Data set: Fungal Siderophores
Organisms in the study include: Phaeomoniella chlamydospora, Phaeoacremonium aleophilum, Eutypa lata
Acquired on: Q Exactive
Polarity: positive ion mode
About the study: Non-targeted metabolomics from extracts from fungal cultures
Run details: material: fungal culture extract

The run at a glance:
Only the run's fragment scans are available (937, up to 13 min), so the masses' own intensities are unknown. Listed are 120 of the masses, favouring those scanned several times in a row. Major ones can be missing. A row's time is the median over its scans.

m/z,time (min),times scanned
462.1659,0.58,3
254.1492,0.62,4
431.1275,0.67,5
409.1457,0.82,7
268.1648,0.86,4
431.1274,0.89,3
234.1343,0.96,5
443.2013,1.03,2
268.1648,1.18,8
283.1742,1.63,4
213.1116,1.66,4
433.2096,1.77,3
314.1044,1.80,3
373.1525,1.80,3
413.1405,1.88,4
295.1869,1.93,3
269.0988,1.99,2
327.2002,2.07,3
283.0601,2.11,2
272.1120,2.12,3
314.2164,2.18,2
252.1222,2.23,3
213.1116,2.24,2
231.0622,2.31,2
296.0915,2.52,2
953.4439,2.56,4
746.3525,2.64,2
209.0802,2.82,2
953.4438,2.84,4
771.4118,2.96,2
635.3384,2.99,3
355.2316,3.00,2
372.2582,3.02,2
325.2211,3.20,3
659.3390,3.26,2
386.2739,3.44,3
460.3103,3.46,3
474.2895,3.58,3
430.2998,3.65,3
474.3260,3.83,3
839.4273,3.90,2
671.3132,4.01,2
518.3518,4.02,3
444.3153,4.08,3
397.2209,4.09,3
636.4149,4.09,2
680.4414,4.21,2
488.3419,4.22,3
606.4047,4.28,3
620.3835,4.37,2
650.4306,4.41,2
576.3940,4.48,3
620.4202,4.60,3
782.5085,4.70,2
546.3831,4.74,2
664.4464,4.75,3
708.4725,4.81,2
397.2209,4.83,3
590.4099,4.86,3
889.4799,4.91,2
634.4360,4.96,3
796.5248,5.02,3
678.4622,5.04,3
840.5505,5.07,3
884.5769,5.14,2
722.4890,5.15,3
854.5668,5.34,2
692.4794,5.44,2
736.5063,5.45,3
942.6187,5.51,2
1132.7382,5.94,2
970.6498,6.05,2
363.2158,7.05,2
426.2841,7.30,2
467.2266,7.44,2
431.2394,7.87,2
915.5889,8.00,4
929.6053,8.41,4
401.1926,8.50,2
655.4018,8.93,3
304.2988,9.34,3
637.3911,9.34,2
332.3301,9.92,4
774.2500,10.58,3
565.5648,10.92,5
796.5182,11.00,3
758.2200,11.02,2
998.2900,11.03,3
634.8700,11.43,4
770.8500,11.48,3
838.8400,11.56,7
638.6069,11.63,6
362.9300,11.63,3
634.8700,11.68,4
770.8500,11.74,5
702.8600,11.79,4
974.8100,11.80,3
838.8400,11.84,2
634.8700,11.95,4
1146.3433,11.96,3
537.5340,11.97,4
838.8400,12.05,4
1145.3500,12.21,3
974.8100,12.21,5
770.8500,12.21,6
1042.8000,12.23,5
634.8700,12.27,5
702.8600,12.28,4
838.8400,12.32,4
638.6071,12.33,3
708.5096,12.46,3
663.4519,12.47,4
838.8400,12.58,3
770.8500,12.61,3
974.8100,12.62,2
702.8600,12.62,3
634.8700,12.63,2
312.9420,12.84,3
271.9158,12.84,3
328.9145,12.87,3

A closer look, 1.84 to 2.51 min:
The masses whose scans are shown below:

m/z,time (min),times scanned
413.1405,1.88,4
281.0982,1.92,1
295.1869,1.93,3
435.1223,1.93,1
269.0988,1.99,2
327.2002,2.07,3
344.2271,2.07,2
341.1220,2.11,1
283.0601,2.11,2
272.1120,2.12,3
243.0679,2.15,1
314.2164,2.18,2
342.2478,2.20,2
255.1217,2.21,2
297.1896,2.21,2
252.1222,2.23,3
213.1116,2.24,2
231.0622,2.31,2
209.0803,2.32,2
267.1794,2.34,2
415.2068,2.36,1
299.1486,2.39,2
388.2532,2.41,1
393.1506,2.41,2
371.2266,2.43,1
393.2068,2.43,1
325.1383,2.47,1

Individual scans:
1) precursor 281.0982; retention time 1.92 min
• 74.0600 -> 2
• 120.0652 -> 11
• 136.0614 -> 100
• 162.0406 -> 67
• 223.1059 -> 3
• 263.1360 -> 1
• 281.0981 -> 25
Tentatively 3-hydroxy-2-(7H-purin-6-ylcarbamoylamino)butanoic acid, CC(O)C(NC(=O)Nc1ncnc2nc[nH]c12)C(=O)O (C10H12N6O4, [M+H]+). (p = 0.66).
Chance of each structure for C10H12N6O4 [M+H]+:
- 3-hydroxy-2-(7H-purin-6-ylcarbamoylamino)butanoic acid, CC(O)C(NC(=O)Nc1ncnc2nc[nH]c12)C(=O)O: 0.66
- something else: 0.34
Peaks:
- 120.0652 C4H10NO3+
- 136.0614 C5H6N5+
- 162.0406 C6H4N5O+
- 281.0981 C10H13N6O4+ precursor

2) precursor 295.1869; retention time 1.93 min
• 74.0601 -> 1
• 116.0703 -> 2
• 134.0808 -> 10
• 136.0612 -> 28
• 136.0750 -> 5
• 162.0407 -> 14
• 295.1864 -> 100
Fragments with one fitting formula: 136.0612 C5H6N5+, 134.0808 C5H12NO3+, 116.0703 C5H10NO2+. Commonly read as 136.0612 (protonated adenine), though other structures fit. No formula scored well. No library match.

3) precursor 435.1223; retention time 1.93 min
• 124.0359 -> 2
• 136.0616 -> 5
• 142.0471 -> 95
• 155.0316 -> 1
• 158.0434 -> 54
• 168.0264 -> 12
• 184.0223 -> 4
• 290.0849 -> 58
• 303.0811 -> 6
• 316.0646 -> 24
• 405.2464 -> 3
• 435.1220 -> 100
Likely N6-Threonylcarbamoyladenosine, CC(O)C(NC(=O)Nc1ncnc2c1ncn2C1OC(CO)C(O)C1O)C(=O)O (C15H20N6O8, [M+Na]+). (p = 0.75).
Chance of each structure for C15H20N6O8 [M+Na]+:
- N6-Threonylcarbamoyladenosine, CC(O)C(NC(=O)Nc1ncnc2c1ncn2C1OC(CO)C(O)C1O)C(=O)O: 0.75
- something else: 0.25
Peaks:
- 136.0616 C5H6N5+ protonated adenine
- 142.0471 C4H9NNaO3+
- 158.0434 C5H5N5Na+
- 168.0264 C5H7NNaO4+
- 316.0646 C11H11N5NaO5+
- 435.1220 C15H20N6NaO8+ precursor

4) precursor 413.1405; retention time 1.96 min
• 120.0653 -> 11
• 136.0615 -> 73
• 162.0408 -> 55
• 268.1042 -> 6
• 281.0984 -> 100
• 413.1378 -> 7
Appears at about the same time as scan 3, and the two masses fit one molecule, C15H20N6O8, as [M+Na]+ there and [M+H]+ here. Tentative: N6-Threonylcarbamoyladenosine (C15H20N6O8, [M+H]+), CC(O)C(NC(=O)Nc1ncnc2c1ncn2C1OC(CO)C(O)C1O)C(=O)O, or a close isomer.
Peaks:
- 120.0653 C4H10NO3+
- 136.0615 C5H6N5+
- 162.0408 C6H4N5O+
- 268.1042 C10H14N5O4+
- 281.0984 C10H13N6O4+
- 413.1378 C15H21N6O8+ precursor

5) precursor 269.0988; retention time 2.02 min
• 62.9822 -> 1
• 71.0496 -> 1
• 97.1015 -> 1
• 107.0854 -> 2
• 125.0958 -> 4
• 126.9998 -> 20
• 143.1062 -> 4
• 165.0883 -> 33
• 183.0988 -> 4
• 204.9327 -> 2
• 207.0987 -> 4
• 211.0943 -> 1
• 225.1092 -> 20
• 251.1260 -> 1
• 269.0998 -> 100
C11H18NaO6+; most likely C11H18O6 as [M+Na]+. No structure assigned. (p = 0.84).
Peaks:
- 107.0854 C8H11+
- 125.0958 C8H13O+
- 126.9998 C3H4NaO4+
- 143.1062 C8H15O2+
- 165.0883 C8H14NaO2+
- 183.0988 C8H16NaO3+ (loss of C3H2O3)
- 207.0987 C10H16NaO3+ (loss of CH2O3)
- 225.1092 C10H18NaO4+ (loss of CO2)
- 269.0998 C11H18NaO6+ precursor

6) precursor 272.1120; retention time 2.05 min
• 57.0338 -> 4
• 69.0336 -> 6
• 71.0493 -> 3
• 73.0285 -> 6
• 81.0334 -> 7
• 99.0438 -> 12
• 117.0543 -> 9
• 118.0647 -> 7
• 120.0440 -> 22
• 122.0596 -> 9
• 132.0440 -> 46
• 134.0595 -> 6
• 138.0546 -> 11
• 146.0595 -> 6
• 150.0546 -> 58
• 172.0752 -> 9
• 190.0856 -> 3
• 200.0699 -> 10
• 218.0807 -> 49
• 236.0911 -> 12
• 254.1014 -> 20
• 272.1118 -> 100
Likely O=C(O)c1ccccc1NCC(O)C(O)C(O)CO (C12H17NO6, [M+H]+). (p = 0.70).
Chance of each structure for C12H17NO6 [M+H]+:
- O=C(O)c1ccccc1NCC(O)C(O)C(O)CO: 0.70
- something else: 0.30
Peaks:
- 57.0338 C3H5O+
- 69.0336 C4H5O+
- 71.0493 C4H7O+
- 73.0285 C3H5O2+
- 81.0334 C5H5O+
- 99.0438 C5H7O2+
- 117.0543 C5H9O3+
- 118.0647 C8H8N+
- 120.0440 C7H6NO+
- 122.0596 C7H8NO+
- 132.0440 C8H6NO+
- 134.0595 C8H8NO+
- 138.0546 C7H8NO2+
- 146.0595 C9H8NO+
- 150.0546 C8H8NO2+
- 172.0752 C11H10NO+
- 190.0856 C11H12NO2+
- 200.0699 C12H10NO2+
- 218.0807 C12H12NO3+ (loss of 3 H2O)
- 236.0911 C12H14NO4+ (loss of 2 H2O)
- 254.1014 C12H16NO5+ (loss of H2O)
- 272.1118 C12H18NO6+ precursor

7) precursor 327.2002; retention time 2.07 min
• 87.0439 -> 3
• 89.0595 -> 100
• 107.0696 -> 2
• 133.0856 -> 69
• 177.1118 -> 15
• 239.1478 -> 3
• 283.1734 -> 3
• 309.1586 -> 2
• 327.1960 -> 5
The ion is C14H31O8+. (p = 1.00).
Peaks:
- 89.0595 C4H9O2+
- 133.0856 C6H13O3+
- 177.1118 C8H17O4+

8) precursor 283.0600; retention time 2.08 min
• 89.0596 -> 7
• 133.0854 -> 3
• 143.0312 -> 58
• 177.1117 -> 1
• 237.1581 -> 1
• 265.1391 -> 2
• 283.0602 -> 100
Fragments with one fitting formula: 133.0854 C6H13O3+, 89.0596 C4H9O2+. No formula scored well. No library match.

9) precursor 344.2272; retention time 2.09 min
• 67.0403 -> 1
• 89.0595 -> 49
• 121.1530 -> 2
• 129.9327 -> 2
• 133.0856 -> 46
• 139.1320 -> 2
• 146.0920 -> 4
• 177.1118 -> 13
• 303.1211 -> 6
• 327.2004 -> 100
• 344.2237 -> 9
[M+NH4]+ of C14H30O8: heptaethylene glycol, OCCOCCOCCOCCOCCOCCOCCO. (p = 0.93). Class: Organooxygen compounds.
Chance of each structure for C14H30O8 [M+NH4]+:
- heptaethylene glycol, OCCOCCOCCOCCOCCOCCOCCO: 0.93
- something else: 0.07
Peaks:
- 89.0595 C4H9O2+
- 133.0856 C6H13O3+
- 177.1118 C8H17O4+
- 327.2004 C14H31O8+ (loss of NH3)
- 344.2237 C14H34NO8+ precursor

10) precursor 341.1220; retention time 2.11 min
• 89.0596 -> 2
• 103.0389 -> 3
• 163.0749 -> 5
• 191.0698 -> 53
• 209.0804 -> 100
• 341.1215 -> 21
The ion is C16H21O8+. (p = 0.92).
Peaks:
- 163.0749 C10H11O2+
- 191.0698 C11H11O3+
- 209.0804 C11H13O4+
- 341.1215 C16H21O8+ precursor

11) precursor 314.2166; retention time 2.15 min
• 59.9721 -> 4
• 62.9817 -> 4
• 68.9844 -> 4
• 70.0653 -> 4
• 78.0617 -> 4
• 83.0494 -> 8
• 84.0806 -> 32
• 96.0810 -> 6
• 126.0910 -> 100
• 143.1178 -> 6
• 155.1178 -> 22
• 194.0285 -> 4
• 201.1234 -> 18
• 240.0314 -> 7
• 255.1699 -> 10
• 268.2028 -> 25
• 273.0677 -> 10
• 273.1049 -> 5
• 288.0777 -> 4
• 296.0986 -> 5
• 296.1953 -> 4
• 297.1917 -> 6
Ion formula probably C13H32NO7+. Another ion of the same compound would help confirm this. (p = 0.87).
Peaks:
- 83.0494 C5H7O+

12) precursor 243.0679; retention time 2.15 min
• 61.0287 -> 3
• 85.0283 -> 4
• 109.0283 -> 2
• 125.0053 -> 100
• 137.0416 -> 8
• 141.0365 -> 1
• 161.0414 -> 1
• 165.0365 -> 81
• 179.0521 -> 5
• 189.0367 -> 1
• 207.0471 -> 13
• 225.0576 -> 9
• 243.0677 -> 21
The ion is C11H15O4S+. (p = 0.99).
Peaks:
- 125.0053 C6H5OS+
- 137.0416 C8H9S+
- 165.0365 C9H9OS+ (loss of C2H6O3)
- 179.0521 C10H11OS+ (loss of CH2O2 + H2O)
- 207.0471 C11H11O2S+ (loss of 2 H2O)
- 225.0576 C11H13O3S+ (loss of H2O)
- 243.0677 C11H15O4S+ precursor

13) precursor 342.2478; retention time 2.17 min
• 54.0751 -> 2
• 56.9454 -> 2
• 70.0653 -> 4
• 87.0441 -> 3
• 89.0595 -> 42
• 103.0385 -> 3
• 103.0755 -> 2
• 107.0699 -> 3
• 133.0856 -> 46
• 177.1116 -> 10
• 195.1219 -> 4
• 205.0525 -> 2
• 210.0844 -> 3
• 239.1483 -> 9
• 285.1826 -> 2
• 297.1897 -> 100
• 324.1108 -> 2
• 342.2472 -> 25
C15H36NO7+; most likely C15H32O7 as [M+NH4]+. No structure assigned. A better scan would help confirm this. (p = 0.75).
Peaks:
- 89.0595 C4H9O2+
- 133.0856 C6H13O3+
- 177.1116 C8H17O4+
- 195.1219 C8H19O5+
- 239.1483 C10H23O6+
- 297.1897 C13H29O7+ (loss of C2H7N)
- 342.2472 C15H36NO7+ precursor

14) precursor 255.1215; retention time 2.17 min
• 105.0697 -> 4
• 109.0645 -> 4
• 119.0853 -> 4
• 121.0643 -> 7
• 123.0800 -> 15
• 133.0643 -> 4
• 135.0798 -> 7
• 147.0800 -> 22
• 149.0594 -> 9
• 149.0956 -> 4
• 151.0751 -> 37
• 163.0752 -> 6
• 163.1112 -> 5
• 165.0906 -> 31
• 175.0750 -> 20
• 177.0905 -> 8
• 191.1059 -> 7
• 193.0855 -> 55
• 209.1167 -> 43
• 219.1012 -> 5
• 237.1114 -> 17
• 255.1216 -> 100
C13H19O5+; most likely C13H18O5 as [M+H]+. No structure assigned. (p = 0.97).
Chance of each structure for C13H18O5 [M+H]+:
- CC(O)CC1=CC2=CC(=O)C(C)(O)C(O)C2CO1 (in silico): 0.10
- something else: 0.90
Peaks:
- 105.0697 C8H9+
- 109.0645 C7H9O+
- 119.0853 C9H11+
- 121.0643 C8H9O+
- 123.0800 C8H11O+
- 133.0643 C9H9O+
- 135.0798 C9H11O+
- 147.0800 C10H11O+
- 149.0594 C9H9O2+
- 149.0956 C10H13O+
- 151.0751 C9H11O2+
- 163.0752 C10H11O2+ (loss of C3H8O3)
- 163.1112 C11H15O+ (loss of C2H4O4)
- 165.0906 C10H13O2+ (loss of C3H6O3)
- 175.0750 C11H11O2+
- 177.0905 C11H13O2+ (loss of C2H6O3)
- 191.1059 C12H15O2+ (loss of CH2O2 + H2O)
- 193.0855 C11H13O3+ (loss of C2H6O2)
- 209.1167 C12H17O3+ (loss of CH2O2)
- 219.1012 C13H15O3+ (loss of 2 H2O)
- 237.1114 C13H17O4+ (loss of H2O)
- 255.1216 C13H19O5+ precursor

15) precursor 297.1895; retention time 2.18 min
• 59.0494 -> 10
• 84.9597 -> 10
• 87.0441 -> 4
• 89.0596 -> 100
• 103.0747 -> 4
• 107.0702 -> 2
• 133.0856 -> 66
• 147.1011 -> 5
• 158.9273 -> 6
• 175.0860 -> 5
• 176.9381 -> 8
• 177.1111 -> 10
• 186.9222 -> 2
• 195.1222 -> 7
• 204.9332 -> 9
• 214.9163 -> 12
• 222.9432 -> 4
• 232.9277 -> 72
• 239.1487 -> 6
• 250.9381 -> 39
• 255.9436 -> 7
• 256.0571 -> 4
C13H29O7+; most likely C13H28O7 as [M+H]+. No structure assigned. (p = 0.98).
Chance of each structure for C13H28O7 [M+H]+:
- OCCCOCCOCCOCCOCCOCCO: 0.14
- hexaethylene glycol monomethyl ether, COCCOCCOCCOCCOCCOCCO: 0.12
- CC(CO)OCCOCCOCCOCCOCCO (in silico): 0.08
- CC(O)COCCOCCOCCOCCOCCO: 0.07
- something else: 0.59
Peaks:
- 59.0494 C3H7O+
- 87.0441 C4H7O2+
- 89.0596 C4H9O2+
- 133.0856 C6H13O3+
- 147.1011 C7H15O3+
- 177.1111 C8H17O4+
- 195.1222 C8H19O5+
- 239.1487 C10H23O6+ (loss of C3H6O)

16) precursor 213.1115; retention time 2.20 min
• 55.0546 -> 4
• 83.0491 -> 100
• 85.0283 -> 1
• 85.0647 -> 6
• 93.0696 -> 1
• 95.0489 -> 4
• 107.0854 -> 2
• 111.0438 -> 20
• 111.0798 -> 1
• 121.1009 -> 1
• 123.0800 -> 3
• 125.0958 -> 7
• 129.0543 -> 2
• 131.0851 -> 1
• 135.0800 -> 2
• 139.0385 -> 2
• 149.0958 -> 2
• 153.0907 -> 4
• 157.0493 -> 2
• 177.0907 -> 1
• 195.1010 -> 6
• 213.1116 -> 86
C11H17O4+; most likely C11H16O4 as [M+H]+. No structure assigned. (p = 0.76).
Chance of each structure for C11H16O4 [M+H]+:
- CC(C)=CC(=O)C1CC(O)C2OC2C1O: 0.24
- something else: 0.76
Peaks:
- 55.0546 C4H7+
- 83.0491 C5H7O+
- 85.0647 C5H9O+
- 111.0438 C6H7O2+
- 125.0958 C8H13O+ (loss of C3H4O3)
- 153.0907 C9H13O2+ (loss of C2H4O2)
- 195.1010 C11H15O3+ (loss of H2O)
- 213.1116 C11H17O4+ precursor

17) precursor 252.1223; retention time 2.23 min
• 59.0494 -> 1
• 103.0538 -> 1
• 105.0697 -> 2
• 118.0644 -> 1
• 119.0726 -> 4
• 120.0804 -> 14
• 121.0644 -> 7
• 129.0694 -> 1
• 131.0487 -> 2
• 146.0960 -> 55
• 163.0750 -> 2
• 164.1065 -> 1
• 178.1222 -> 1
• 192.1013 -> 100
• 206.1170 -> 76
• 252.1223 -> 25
C13H18NO4+; most likely C13H17NO4 as [M+H]+. No structure assigned. (p = 0.99).
Chance of each structure for C13H17NO4 [M+H]+:
- COC(=O)C(C)NC(Cc1ccccc1)C(=O)O (in silico): 0.10
- 1-methyl hydrogen 3-phenyl-2(s),2'(s)-iminodipropionate, COC(=O)C(Cc1ccccc1)NC(C)C(=O)O: 0.08
- CC(CC(=O)O)NC(Cc1ccccc1)C(=O)O (in silico): 0.04
- something else: 0.78
Peaks:
- 120.0804 C8H10N+
- 121.0644 C8H9O+
- 146.0960 C10H12N+
- 192.1013 C11H14NO2+ (loss of C2H4O2)
- 206.1170 C12H16NO2+ (loss of CH2O2)
- 252.1223 C13H18NO4+ precursor

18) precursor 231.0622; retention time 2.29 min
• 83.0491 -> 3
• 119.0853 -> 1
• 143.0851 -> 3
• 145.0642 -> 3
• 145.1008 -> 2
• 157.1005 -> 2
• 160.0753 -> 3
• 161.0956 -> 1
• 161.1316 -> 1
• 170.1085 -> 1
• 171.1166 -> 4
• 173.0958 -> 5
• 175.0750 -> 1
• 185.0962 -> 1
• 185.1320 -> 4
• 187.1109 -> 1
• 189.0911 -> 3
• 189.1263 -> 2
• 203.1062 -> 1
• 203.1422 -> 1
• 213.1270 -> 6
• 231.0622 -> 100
The ion is C11H12NaO4+. Another ion of the same compound would help confirm this.

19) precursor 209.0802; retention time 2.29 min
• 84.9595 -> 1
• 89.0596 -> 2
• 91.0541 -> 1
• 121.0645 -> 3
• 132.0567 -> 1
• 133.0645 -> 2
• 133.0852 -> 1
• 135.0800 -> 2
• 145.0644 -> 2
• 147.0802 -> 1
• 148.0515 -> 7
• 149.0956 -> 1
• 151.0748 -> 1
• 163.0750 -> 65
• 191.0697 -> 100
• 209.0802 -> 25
C11H13O4+; most likely C11H12O4 as [M+H]+. No structure assigned. (p = 0.97).
Chance of each structure for C11H12O4 [M+H]+:
- 6-Methoxymellein, COc1cc(O)c2c(c1)CC(C)OC2=O: 0.06
- 8-hydroxy-6-methoxy-5-methyl-3,4-dihydroisochromen-1-one, COc1cc(O)c2c(c1C)CCOC2=O: 0.04
- something else: 0.90
Peaks:
- 163.0750 C10H11O2+ (loss of CH2O2)
- 191.0697 C11H11O3+ (loss of H2O)
- 209.0802 C11H13O4+ precursor

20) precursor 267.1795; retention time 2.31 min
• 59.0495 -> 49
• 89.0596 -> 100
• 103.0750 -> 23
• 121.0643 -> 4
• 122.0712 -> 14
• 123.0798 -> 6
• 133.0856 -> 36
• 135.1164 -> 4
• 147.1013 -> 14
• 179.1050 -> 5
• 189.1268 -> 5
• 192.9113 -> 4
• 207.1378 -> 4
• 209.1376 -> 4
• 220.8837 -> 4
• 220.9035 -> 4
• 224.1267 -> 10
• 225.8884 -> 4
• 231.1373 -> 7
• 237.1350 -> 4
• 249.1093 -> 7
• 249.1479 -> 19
C12H27O6+; most likely C12H26O6 as [M+H]+. No structure assigned. (p = 0.94). Class: Organooxygen compounds.
Chance of each structure for C12H26O6 [M+H]+:
- CC(O)COCCOCCOCCOCC(C)O: 0.08
- CC(CO)OCCOCCOCCOC(C)CO: 0.05
- OCCCOCCOCCOCCOCCCO: 0.05
- CC(CO)OCC(C)OCCOCCOCCO (in silico): 0.04
- CC(O)COC(C)COCCOCCOCCO (in silico): 0.03
- something else: 0.75
Peaks:
- 59.0495 C3H7O+
- 89.0596 C4H9O2+
- 103.0750 C5H11O2+
- 121.0643 C8H9O+
- 123.0798 C8H11O+
- 133.0856 C6H13O3+
- 147.1013 C7H15O3+

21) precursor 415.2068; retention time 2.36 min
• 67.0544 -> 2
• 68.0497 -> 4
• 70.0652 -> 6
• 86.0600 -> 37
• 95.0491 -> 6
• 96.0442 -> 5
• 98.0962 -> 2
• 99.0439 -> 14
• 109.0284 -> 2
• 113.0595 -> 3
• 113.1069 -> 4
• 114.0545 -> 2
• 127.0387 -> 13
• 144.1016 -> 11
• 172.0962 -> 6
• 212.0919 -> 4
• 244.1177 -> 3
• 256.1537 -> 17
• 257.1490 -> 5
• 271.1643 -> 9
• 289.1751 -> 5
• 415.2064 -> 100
Candidate ion formulas, none certain: C19H31N2O8+ 0.72. The first would be C19H30N2O8 as [M+H]+. Assuming C19H31N2O8+: fragment formulas: 289.1751 C13H25N2O5+, 271.1643 C13H23N2O4+, 257.1490 C12H21N2O4+, 256.1537 C13H22NO4+, 244.1177 C11H18NO5+, 212.0919 C10H14NO4+, 172.0962 C8H14NO3+, 144.1016 C7H14NO2+, 127.0387 C6H7O3+, 114.0545 C5H8NO2+, 113.1069 C6H13N2+, 113.0595 C6H9O2+, 109.0284 C6H5O2+, 99.0439 C5H7O2+, 98.0962 C6H12N+, 96.0442 C5H6NO+, 95.0491 C6H7O+, 86.0600 C4H8NO+, 70.0652 C4H8N+, 68.0497 C4H6N+, 67.0544 C5H7+. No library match.

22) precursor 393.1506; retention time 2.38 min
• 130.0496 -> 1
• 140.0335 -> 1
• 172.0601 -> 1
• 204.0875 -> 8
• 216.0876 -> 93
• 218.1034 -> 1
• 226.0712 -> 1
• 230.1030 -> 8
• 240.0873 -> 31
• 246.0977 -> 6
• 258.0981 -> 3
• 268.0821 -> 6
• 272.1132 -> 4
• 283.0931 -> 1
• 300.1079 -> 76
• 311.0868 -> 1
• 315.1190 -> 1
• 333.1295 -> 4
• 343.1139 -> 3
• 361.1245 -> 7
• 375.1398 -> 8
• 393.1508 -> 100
Tentatively COC(=O)NC(C(=O)OC)C(O)Cc1c(C)nc2n(C)c3nc[nH]c3c(=O)n12 (C16H20N6O6, [M+H]+). (p = 0.67).
Chance of each structure for C16H20N6O6 [M+H]+:
- COC(=O)NC(C(=O)OC)C(O)Cc1c(C)nc2n(C)c3nc[nH]c3c(=O)n12: 0.67
- COC(=O)NC(CC(O)c1c(C)nc2n(C)c3nc[nH]c3c(=O)n12)C(=O)OC (in silico): 0.03
- something else: 0.30
Peaks:
- 204.0875 C9H10N5O+
- 216.0876 C10H10N5O+
- 230.1030 C11H12N5O+
- 240.0873 C12H10N5O+
- 246.0977 C11H12N5O2+
- 268.0821 C13H10N5O2+
- 300.1079 C14H14N5O3+ (loss of C2H7NO3)
- 361.1245 C15H17N6O5+ (loss of CH4O)
- 375.1398 C16H19N6O5+ (loss of H2O)
- 393.1508 C16H21N6O6+ precursor

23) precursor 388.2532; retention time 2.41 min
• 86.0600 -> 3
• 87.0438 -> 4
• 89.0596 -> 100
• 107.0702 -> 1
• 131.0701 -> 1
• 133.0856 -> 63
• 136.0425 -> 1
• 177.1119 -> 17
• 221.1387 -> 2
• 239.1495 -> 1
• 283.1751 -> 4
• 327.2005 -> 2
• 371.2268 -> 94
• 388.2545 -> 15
[M+NH4]+ of C16H34O9: Octaethylene glycol, OCCOCCOCCOCCOCCOCCOCCOCCO. (p = 0.92). Class: Organooxygen compounds.
Chance of each structure for C16H34O9 [M+NH4]+:
- Octaethylene glycol, OCCOCCOCCOCCOCCOCCOCCOCCO: 0.92
- something else: 0.08
Peaks:
- 89.0596 C4H9O2+
- 133.0856 C6H13O3+
- 177.1119 C8H17O4+
- 283.1751 C12H27O7+
- 371.2268 C16H35O9+ (loss of NH3)
- 388.2545 C16H38NO9+ precursor

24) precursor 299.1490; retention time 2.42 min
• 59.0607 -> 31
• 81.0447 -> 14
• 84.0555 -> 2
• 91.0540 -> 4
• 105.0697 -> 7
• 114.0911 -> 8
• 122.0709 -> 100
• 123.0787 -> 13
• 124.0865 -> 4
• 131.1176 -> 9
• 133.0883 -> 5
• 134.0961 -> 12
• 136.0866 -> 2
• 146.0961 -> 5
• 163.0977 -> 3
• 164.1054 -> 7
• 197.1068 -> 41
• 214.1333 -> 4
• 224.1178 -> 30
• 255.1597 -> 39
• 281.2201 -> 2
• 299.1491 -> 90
Mass differences fit CO2 to 255.1597, C2H5NO2 to 224.1178. Fragments with one fitting formula: 134.0961 C9H12N+, 131.1176 C6H15N2O+, 122.0709 C6H8N3+, 114.0911 C6H12NO+, 105.0697 C8H9+, 81.0447 C4H5N2+, 59.0607 C2H7N2+. Candidate ion formulas, none certain: C16H19N4O2+ 0.25. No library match.

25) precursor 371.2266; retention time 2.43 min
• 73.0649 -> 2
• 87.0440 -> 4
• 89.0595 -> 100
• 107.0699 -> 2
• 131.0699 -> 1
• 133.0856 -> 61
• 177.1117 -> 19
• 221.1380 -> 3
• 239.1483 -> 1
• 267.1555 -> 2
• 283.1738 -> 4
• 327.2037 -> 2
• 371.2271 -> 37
Comes out with scan 23, and the two masses fit one molecule, C16H34O9, as [M+NH4]+ there and [M+H]+ here. That would make the ion C16H35O9+.
Peaks:
- 87.0440 C4H7O2+
- 89.0595 C4H9O2+
- 133.0856 C6H13O3+
- 177.1117 C8H17O4+
- 371.2271 C16H35O9+ precursor

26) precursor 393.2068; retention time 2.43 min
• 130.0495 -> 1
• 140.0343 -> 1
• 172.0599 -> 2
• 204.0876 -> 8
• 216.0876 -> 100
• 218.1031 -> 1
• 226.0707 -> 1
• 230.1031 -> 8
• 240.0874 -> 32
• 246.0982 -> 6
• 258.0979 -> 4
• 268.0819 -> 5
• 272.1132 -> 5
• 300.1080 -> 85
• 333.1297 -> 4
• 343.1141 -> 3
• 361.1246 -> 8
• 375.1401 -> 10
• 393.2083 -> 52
The ion is C16H34NaO9+. Another ion of the same compound would help confirm this. Much of the strong signal is not assigned to this ion.

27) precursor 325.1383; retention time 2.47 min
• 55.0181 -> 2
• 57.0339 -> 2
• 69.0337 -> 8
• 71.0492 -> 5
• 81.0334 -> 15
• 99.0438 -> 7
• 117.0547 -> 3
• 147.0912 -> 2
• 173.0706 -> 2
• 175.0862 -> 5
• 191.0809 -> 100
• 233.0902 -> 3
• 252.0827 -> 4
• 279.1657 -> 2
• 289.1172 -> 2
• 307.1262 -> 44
Likely Quinoxalinedione + 2Methyl +, Cc1cc2[nH]c(=O)c(=O)n(CC(O)C(O)C(O)CO)c2cc1C (C15H20N2O6, [M+H]+). (p = 0.84). Class: Diazanaphthalenes.
Chance of each structure for C15H20N2O6 [M+H]+:
- Quinoxalinedione + 2Methyl +, Cc1cc2[nH]c(=O)c(=O)n(CC(O)C(O)C(O)CO)c2cc1C: 0.84
- something else: 0.16
Peaks:
- 69.0337 C4H5O+
- 71.0492 C4H7O+
- 81.0334 C5H5O+
- 99.0438 C5H7O2+
- 175.0862 C10H11N2O+
- 191.0809 C10H11N2O2+

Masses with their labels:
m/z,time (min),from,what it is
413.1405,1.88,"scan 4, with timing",probably [M+H]+ of the molecule that gives 435.1223 (likely N6-Threonylcarbamoyladenosine)
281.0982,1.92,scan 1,"tentatively 3-hydroxy-2-(7H-purin-6-ylcarbamoylamino)butanoic acid, C10H12N6O4 [M+H]+"
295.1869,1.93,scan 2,not assigned
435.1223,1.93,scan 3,"likely N6-Threonylcarbamoyladenosine, C15H20N6O8 [M+Na]+"
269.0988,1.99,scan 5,probably C11H18O6 [M+Na]+
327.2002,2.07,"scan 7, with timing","probably [M+H]+ of the molecule that gives 344.2271 (heptaethylene glycol), usually a lab contaminant"
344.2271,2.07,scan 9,"heptaethylene glycol, C14H30O8 [M+NH4]+, usually a lab contaminant"
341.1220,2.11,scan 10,C16H21O8+
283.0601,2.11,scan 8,not assigned
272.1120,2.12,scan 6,"likely O=C(O)c1ccccc1NCC(O)C(O)C(O)CO, C12H17NO6 [M+H]+"
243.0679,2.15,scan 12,C11H15O4S+
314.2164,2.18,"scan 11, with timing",probably [M+NH4]+ of the molecule that gives 297.1896 (C13H28O7)
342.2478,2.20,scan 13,probably C15H32O7 [M+NH4]+
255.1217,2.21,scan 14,probably C13H18O5 [M+H]+
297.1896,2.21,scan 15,probably C13H28O7 [M+H]+
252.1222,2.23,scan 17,probably C13H17NO4 [M+H]+
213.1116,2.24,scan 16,probably C11H16O4 [M+H]+
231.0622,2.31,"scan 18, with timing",probably [M+Na]+ of the molecule that gives 209.0803 (C11H12O4)
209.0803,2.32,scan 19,probably C11H12O4 [M+H]+
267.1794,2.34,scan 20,probably C12H26O6 [M+H]+
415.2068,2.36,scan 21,not assigned
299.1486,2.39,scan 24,not assigned
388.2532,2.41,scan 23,"Octaethylene glycol, C16H34O9 [M+NH4]+, usually a lab contaminant"
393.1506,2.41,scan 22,"tentatively COC(=O)NC(C(=O)OC)C(O)Cc1c(C)nc2n(C)c3nc[nH]c3c(=O)n12, C16H20N6O6 [M+H]+"
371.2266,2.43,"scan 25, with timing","probably [M+H]+ of the molecule that gives 388.2532 (Octaethylene glycol), usually a lab contaminant"
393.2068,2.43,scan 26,probably C16H34NaO9+ (the spectrum may be mixed)
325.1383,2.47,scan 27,"likely Quinoxalinedione + 2Methyl +, C15H20N2O6 [M+H]+"

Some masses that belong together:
- At 1.93 min, 2 masses probably come from one molecule, likely N6-Threonylcarbamoyladenosine (C15H20N6O8): 435.1223 [M+Na]+ and 413.1405 [M+H]+.
- At 2.07 min, 2 masses probably come from one molecule, heptaethylene glycol (C14H30O8), usually a lab contaminant: 344.2271 [M+NH4]+ and 327.2002 [M+H]+.
- At 2.21 min, 2 masses probably come from one molecule, C13H28O7: 297.1896 [M+H]+ and 314.2164 [M+NH4]+.
- At 2.32 min, 2 masses probably come from one molecule, C11H12O4: 209.0803 [M+H]+ and 231.0622 [M+Na]+.
- At 2.41 min, 2 masses probably come from one molecule, Octaethylene glycol (C16H34O9), usually a lab contaminant: 388.2532 [M+NH4]+ and 371.2266 [M+H]+.